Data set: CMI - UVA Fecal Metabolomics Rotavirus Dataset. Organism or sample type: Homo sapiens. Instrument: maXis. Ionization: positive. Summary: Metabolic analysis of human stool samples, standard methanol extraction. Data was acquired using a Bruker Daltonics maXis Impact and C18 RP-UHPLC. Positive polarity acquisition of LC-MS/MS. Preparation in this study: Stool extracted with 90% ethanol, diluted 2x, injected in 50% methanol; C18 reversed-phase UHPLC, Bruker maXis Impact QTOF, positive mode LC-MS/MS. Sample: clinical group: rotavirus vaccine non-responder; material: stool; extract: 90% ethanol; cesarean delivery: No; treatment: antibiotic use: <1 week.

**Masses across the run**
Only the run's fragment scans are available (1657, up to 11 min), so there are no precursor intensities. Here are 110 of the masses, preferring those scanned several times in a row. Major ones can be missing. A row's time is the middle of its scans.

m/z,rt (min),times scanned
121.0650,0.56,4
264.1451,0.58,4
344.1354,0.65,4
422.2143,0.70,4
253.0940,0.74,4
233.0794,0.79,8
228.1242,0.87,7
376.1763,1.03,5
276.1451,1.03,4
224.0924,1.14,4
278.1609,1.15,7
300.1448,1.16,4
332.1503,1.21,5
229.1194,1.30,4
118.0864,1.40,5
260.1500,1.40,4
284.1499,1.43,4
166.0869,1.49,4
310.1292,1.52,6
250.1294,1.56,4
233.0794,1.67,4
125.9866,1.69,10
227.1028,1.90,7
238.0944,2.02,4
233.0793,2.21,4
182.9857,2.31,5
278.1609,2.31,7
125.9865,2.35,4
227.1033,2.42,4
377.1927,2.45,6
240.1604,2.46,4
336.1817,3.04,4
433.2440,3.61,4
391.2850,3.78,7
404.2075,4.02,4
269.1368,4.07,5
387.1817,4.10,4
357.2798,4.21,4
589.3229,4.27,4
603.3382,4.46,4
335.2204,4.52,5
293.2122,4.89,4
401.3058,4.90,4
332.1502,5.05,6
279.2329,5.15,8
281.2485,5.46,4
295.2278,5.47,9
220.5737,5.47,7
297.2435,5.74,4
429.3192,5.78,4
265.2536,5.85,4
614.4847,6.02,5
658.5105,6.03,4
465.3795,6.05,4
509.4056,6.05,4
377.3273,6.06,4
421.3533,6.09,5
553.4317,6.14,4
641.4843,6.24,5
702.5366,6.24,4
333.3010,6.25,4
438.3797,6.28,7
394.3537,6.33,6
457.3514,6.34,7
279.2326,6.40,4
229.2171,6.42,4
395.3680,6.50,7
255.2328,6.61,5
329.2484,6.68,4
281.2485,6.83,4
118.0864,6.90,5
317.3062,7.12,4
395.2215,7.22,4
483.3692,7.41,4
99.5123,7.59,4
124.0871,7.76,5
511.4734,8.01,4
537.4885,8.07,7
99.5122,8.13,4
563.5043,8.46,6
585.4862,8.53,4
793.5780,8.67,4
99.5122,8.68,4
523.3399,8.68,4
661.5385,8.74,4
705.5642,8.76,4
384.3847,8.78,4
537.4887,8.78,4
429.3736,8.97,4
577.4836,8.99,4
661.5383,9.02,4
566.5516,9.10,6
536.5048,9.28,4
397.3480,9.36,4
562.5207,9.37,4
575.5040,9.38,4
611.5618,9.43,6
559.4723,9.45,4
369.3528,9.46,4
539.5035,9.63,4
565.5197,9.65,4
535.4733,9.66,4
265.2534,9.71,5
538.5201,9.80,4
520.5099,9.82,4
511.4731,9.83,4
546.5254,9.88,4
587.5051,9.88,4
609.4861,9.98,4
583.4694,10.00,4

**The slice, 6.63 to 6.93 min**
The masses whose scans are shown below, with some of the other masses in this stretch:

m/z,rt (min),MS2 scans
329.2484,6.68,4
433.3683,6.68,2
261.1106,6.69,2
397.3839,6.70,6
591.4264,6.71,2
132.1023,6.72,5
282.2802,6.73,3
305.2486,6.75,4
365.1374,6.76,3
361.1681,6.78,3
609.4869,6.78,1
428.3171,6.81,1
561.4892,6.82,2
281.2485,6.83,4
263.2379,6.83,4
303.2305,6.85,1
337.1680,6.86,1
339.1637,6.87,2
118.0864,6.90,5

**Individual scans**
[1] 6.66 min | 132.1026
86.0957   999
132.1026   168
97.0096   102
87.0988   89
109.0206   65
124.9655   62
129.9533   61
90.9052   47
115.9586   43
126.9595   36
Tentatively Leucine, CC(C)CC(N)C(=O)O or a related isomer (C6H13NO2, [M+H]+). Likely class: Carboxylic acids and derivatives. A better scan would help confirm this.
Fragment ions:
86.0957 C5H12N+
132.1026 C6H14NO2+ precursor

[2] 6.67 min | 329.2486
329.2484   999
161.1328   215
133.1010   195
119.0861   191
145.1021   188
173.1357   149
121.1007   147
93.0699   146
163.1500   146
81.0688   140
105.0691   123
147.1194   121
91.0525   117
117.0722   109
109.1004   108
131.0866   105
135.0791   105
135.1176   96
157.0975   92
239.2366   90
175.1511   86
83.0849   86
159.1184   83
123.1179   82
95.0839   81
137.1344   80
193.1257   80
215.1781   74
The ion is C22H33O2+. A better scan would help confirm this.

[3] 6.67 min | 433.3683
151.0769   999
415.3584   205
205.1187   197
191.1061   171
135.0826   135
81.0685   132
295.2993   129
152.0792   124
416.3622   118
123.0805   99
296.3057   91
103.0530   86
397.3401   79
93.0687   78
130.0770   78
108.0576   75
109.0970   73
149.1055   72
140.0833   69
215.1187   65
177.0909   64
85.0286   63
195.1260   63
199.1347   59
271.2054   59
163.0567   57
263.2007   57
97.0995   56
Tentative composition C28H49O3+. Some main peaks are unassigned, so the spectrum may be mixed.

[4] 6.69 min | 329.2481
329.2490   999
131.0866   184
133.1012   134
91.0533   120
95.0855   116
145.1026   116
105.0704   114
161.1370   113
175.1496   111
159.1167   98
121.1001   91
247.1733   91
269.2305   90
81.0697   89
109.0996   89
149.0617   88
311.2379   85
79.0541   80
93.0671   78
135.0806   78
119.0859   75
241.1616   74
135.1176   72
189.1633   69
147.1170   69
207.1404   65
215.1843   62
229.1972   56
The ion is C22H33O2+. A better scan would help confirm this.

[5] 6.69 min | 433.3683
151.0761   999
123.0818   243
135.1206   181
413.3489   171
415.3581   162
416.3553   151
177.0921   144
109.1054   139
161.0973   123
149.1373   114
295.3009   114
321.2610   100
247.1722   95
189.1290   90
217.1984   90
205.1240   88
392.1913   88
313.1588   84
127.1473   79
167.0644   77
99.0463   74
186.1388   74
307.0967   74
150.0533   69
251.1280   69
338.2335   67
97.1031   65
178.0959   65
The ion is C28H49O3+. Likely class: Prenol lipids.
Fragment ions:
151.0761 C9H11O2+
161.0973 C11H13O+
177.0921 C11H13O2+
295.3009 C20H39O+
415.3581 C28H47O2+

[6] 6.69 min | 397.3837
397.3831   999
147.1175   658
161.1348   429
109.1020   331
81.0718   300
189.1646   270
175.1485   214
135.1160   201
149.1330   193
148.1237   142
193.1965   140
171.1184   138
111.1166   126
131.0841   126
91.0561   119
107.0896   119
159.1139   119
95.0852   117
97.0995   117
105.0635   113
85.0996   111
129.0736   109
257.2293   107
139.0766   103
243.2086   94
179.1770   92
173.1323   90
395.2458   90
The ion is C29H49+.

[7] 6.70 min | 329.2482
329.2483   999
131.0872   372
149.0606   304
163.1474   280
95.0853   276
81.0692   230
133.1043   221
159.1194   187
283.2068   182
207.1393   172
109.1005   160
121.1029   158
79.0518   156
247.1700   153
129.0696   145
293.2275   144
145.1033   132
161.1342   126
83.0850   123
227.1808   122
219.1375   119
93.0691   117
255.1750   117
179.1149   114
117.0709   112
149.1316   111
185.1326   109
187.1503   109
The ion is C22H33O2+.
Fragment ions:
81.0692 C6H9+
83.0850 C6H11+
93.0691 C7H9+
95.0853 C7H11+
109.1005 C8H13+
117.0709 C9H9+
129.0696 C10H9+
149.0606 C9H9O2+
185.1326 C14H17+
207.1393 C13H19O2+
219.1375 C14H19O2+
227.1808 C17H23+
247.1700 C16H23O2+
255.1750 C18H23O+
283.2068 C20H27O+
293.2275 C22H29+
329.2483 C22H33O2+ precursor

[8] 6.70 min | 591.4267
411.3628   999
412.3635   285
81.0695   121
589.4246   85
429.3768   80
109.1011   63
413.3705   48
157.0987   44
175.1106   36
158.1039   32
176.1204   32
Likely formula C35H58O7 ([M+H]+, ion C35H59O7+).
Fragment ions:
81.0695 C6H9+
109.1011 C8H13+
411.3628 C29H47O+
Possible structures for C35H58O7 [M+H]+ (probability):
CCC(CCC(C)C1CCC2C3C(=O)C=C4CC(OC5OC(CO)C(O)C(O)C5O)CCC4(C)C3CCC12C)C(C)C 47%
other 53%

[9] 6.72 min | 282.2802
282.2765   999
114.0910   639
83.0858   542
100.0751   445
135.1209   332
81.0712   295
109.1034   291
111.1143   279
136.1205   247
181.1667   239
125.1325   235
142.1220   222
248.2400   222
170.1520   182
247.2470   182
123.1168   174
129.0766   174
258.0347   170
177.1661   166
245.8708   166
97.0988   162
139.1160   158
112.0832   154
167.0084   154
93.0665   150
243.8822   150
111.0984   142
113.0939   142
Fragments with one fitting formula: 125.1325 C9H17+, 123.1168 C9H15+, 83.0858 C6H11+. Candidate ion formulas, none certain: C18H36NO+, score 0.25.

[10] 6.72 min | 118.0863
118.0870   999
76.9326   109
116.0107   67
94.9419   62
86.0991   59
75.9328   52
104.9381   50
Tentative composition C5H12NO2+.

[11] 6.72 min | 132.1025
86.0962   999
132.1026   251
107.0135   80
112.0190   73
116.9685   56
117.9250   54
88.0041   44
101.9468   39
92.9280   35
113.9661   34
Likely formula C6H13NO2 ([M+H]+, ion C6H14NO2+). Likely class: Carboxylic acids and derivatives.
Fragment ions:
86.0962 C5H12N+
132.1026 C6H14NO2+ precursor
Possible structures for C6H13NO2 [M+H]+ (probability):
Isoleucine, CCC(C)C(N)C(=O)O 29%
Leucine, CC(C)CC(N)C(=O)O 5%
other 66%

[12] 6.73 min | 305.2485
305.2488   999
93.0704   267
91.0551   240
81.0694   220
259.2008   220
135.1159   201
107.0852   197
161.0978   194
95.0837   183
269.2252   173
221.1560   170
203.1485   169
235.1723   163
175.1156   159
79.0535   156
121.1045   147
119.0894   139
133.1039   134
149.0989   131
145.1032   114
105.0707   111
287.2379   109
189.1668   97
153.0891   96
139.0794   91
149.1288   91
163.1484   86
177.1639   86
The ion is C20H33O2+.

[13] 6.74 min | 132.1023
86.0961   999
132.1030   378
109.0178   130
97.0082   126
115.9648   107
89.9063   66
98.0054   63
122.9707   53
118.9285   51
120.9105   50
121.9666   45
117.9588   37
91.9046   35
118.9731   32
Tentatively Leucine, CC(C)CC(N)C(=O)O or a related isomer (C6H13NO2, [M+H]+).
Fragment ions:
86.0961 C5H12N+
132.1030 C6H14NO2+ precursor

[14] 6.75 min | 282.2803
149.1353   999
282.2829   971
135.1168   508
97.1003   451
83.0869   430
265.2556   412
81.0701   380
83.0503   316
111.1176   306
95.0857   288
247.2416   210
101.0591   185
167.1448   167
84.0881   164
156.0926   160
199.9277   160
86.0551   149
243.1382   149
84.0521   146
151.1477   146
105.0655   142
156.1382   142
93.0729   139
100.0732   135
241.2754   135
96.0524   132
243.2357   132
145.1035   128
Fragments with one fitting formula: 151.1477 C11H19+, 111.1176 C8H15+, 95.0857 C7H11+, 81.0701 C6H9+.

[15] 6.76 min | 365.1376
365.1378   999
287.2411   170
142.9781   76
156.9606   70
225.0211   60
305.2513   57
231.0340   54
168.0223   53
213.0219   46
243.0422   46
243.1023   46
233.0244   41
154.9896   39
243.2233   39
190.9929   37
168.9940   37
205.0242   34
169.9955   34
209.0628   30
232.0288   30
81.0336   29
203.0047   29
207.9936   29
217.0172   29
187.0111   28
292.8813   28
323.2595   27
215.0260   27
Tentative composition C20H22NaO5+. A better scan would help confirm this.

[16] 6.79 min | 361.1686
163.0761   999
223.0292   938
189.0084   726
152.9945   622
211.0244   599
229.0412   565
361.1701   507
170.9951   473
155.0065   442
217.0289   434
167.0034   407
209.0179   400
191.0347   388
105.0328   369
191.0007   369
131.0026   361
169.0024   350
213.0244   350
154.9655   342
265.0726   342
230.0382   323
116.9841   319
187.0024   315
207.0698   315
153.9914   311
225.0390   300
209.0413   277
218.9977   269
No annotation.

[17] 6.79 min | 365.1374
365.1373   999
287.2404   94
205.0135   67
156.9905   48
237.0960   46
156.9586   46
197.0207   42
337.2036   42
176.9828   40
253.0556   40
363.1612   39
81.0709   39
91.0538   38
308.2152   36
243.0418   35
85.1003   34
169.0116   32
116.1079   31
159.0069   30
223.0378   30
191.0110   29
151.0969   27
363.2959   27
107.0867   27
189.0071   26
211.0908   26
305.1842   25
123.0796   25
Tentative composition C20H22NaO5+.

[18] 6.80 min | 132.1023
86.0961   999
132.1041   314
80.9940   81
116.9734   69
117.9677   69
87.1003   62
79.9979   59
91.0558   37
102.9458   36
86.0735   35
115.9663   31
Likely formula C6H13NO2 ([M+H]+, ion C6H14NO2+). Likely class: Carboxylic acids and derivatives. A better scan would help confirm this.
Fragment ions:
86.0961 C5H12N+
Possible structures for C6H13NO2 [M+H]+ (probability):
Leucine, CC(C)CC(N)C(=O)O 47%
Isoleucine, CCC(C)C(N)C(=O)O 6%
other 47%

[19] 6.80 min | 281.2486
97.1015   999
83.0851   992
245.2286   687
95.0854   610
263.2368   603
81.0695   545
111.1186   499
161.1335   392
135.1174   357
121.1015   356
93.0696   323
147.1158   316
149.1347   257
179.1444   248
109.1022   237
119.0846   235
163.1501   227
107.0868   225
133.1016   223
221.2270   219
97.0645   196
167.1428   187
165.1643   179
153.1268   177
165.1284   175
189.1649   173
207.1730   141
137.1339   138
The ion is C18H33O2+.
Fragment ions:
81.0695 C6H9+
83.0851 C6H11+
93.0696 C7H9+
95.0854 C7H11+
97.0645 C6H9O+
97.1015 C7H13+
109.1022 C8H13+
121.1015 C9H13+
133.1016 C10H13+
135.1174 C10H15+
153.1268 C10H17O+
165.1284 C11H17O+
165.1643 C12H21+
167.1428 C11H19O+
221.2270 C16H29+
263.2368 C18H31O+

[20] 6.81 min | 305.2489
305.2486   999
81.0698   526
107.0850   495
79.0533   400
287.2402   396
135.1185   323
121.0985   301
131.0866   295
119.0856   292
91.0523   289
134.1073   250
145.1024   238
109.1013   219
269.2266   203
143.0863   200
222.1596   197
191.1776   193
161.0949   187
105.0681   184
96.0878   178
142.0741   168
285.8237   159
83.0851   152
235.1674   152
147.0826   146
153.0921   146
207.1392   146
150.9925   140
The ion is C20H33O2+.

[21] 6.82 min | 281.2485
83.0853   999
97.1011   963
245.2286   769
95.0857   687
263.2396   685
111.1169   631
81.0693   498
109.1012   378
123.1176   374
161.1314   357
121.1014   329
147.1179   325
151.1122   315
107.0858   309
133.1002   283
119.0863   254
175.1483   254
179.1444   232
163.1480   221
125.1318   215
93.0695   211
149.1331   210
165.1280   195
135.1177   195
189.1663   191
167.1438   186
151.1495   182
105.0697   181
The ion is C18H33O2+. Likely class: Fatty Acyls.
Fragment ions:
81.0693 C6H9+
83.0853 C6H11+
93.0695 C7H9+
95.0857 C7H11+
97.1011 C7H13+
105.0697 C8H9+
107.0858 C8H11+
109.1012 C8H13+
111.1169 C8H15+
119.0863 C9H11+
121.1014 C9H13+
123.1176 C9H15+
125.1318 C9H17+
135.1177 C10H15+
147.1179 C11H15+
149.1331 C11H17+
151.1122 C10H15O+
163.1480 C12H19+
165.1280 C11H17O+
167.1438 C11H19O+

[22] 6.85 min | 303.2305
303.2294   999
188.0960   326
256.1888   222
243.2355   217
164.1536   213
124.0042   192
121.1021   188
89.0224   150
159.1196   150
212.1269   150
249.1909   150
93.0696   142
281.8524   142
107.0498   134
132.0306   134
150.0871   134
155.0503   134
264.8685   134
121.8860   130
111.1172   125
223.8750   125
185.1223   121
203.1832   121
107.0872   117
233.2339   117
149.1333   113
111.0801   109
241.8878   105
The ion is C18H32NaO2+. This ion alone may not settle the call. Some main peaks are unassigned, so the spectrum may be mixed.

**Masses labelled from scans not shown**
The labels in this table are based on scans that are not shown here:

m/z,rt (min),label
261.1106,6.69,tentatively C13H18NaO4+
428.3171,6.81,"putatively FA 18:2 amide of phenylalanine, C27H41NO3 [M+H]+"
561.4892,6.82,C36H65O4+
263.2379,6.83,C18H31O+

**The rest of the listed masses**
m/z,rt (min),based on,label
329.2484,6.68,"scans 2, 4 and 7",probably C22H33O2+
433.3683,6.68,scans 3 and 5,tentatively C28H49O3+ (the spectrum may be mixed)
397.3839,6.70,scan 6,probably C29H49+
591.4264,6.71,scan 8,probably C35H58O7 [M+H]+
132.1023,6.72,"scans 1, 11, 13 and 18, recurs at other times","tentatively Leucine or an isomer, C6H13NO2 [M+H]+ (perhaps background, or a peak's tail)"
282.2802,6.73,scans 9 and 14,unlabelled
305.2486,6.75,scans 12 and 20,probably C20H33O2+
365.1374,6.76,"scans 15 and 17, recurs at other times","tentatively C20H22NaO5+ (perhaps background, or a peak's tail)"
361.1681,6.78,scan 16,unlabelled
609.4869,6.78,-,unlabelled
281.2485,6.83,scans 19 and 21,C18H33O2+
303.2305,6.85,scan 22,probably C18H32NaO2+ (the spectrum may be mixed)
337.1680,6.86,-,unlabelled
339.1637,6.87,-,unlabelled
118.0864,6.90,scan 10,tentatively C5H12NO2+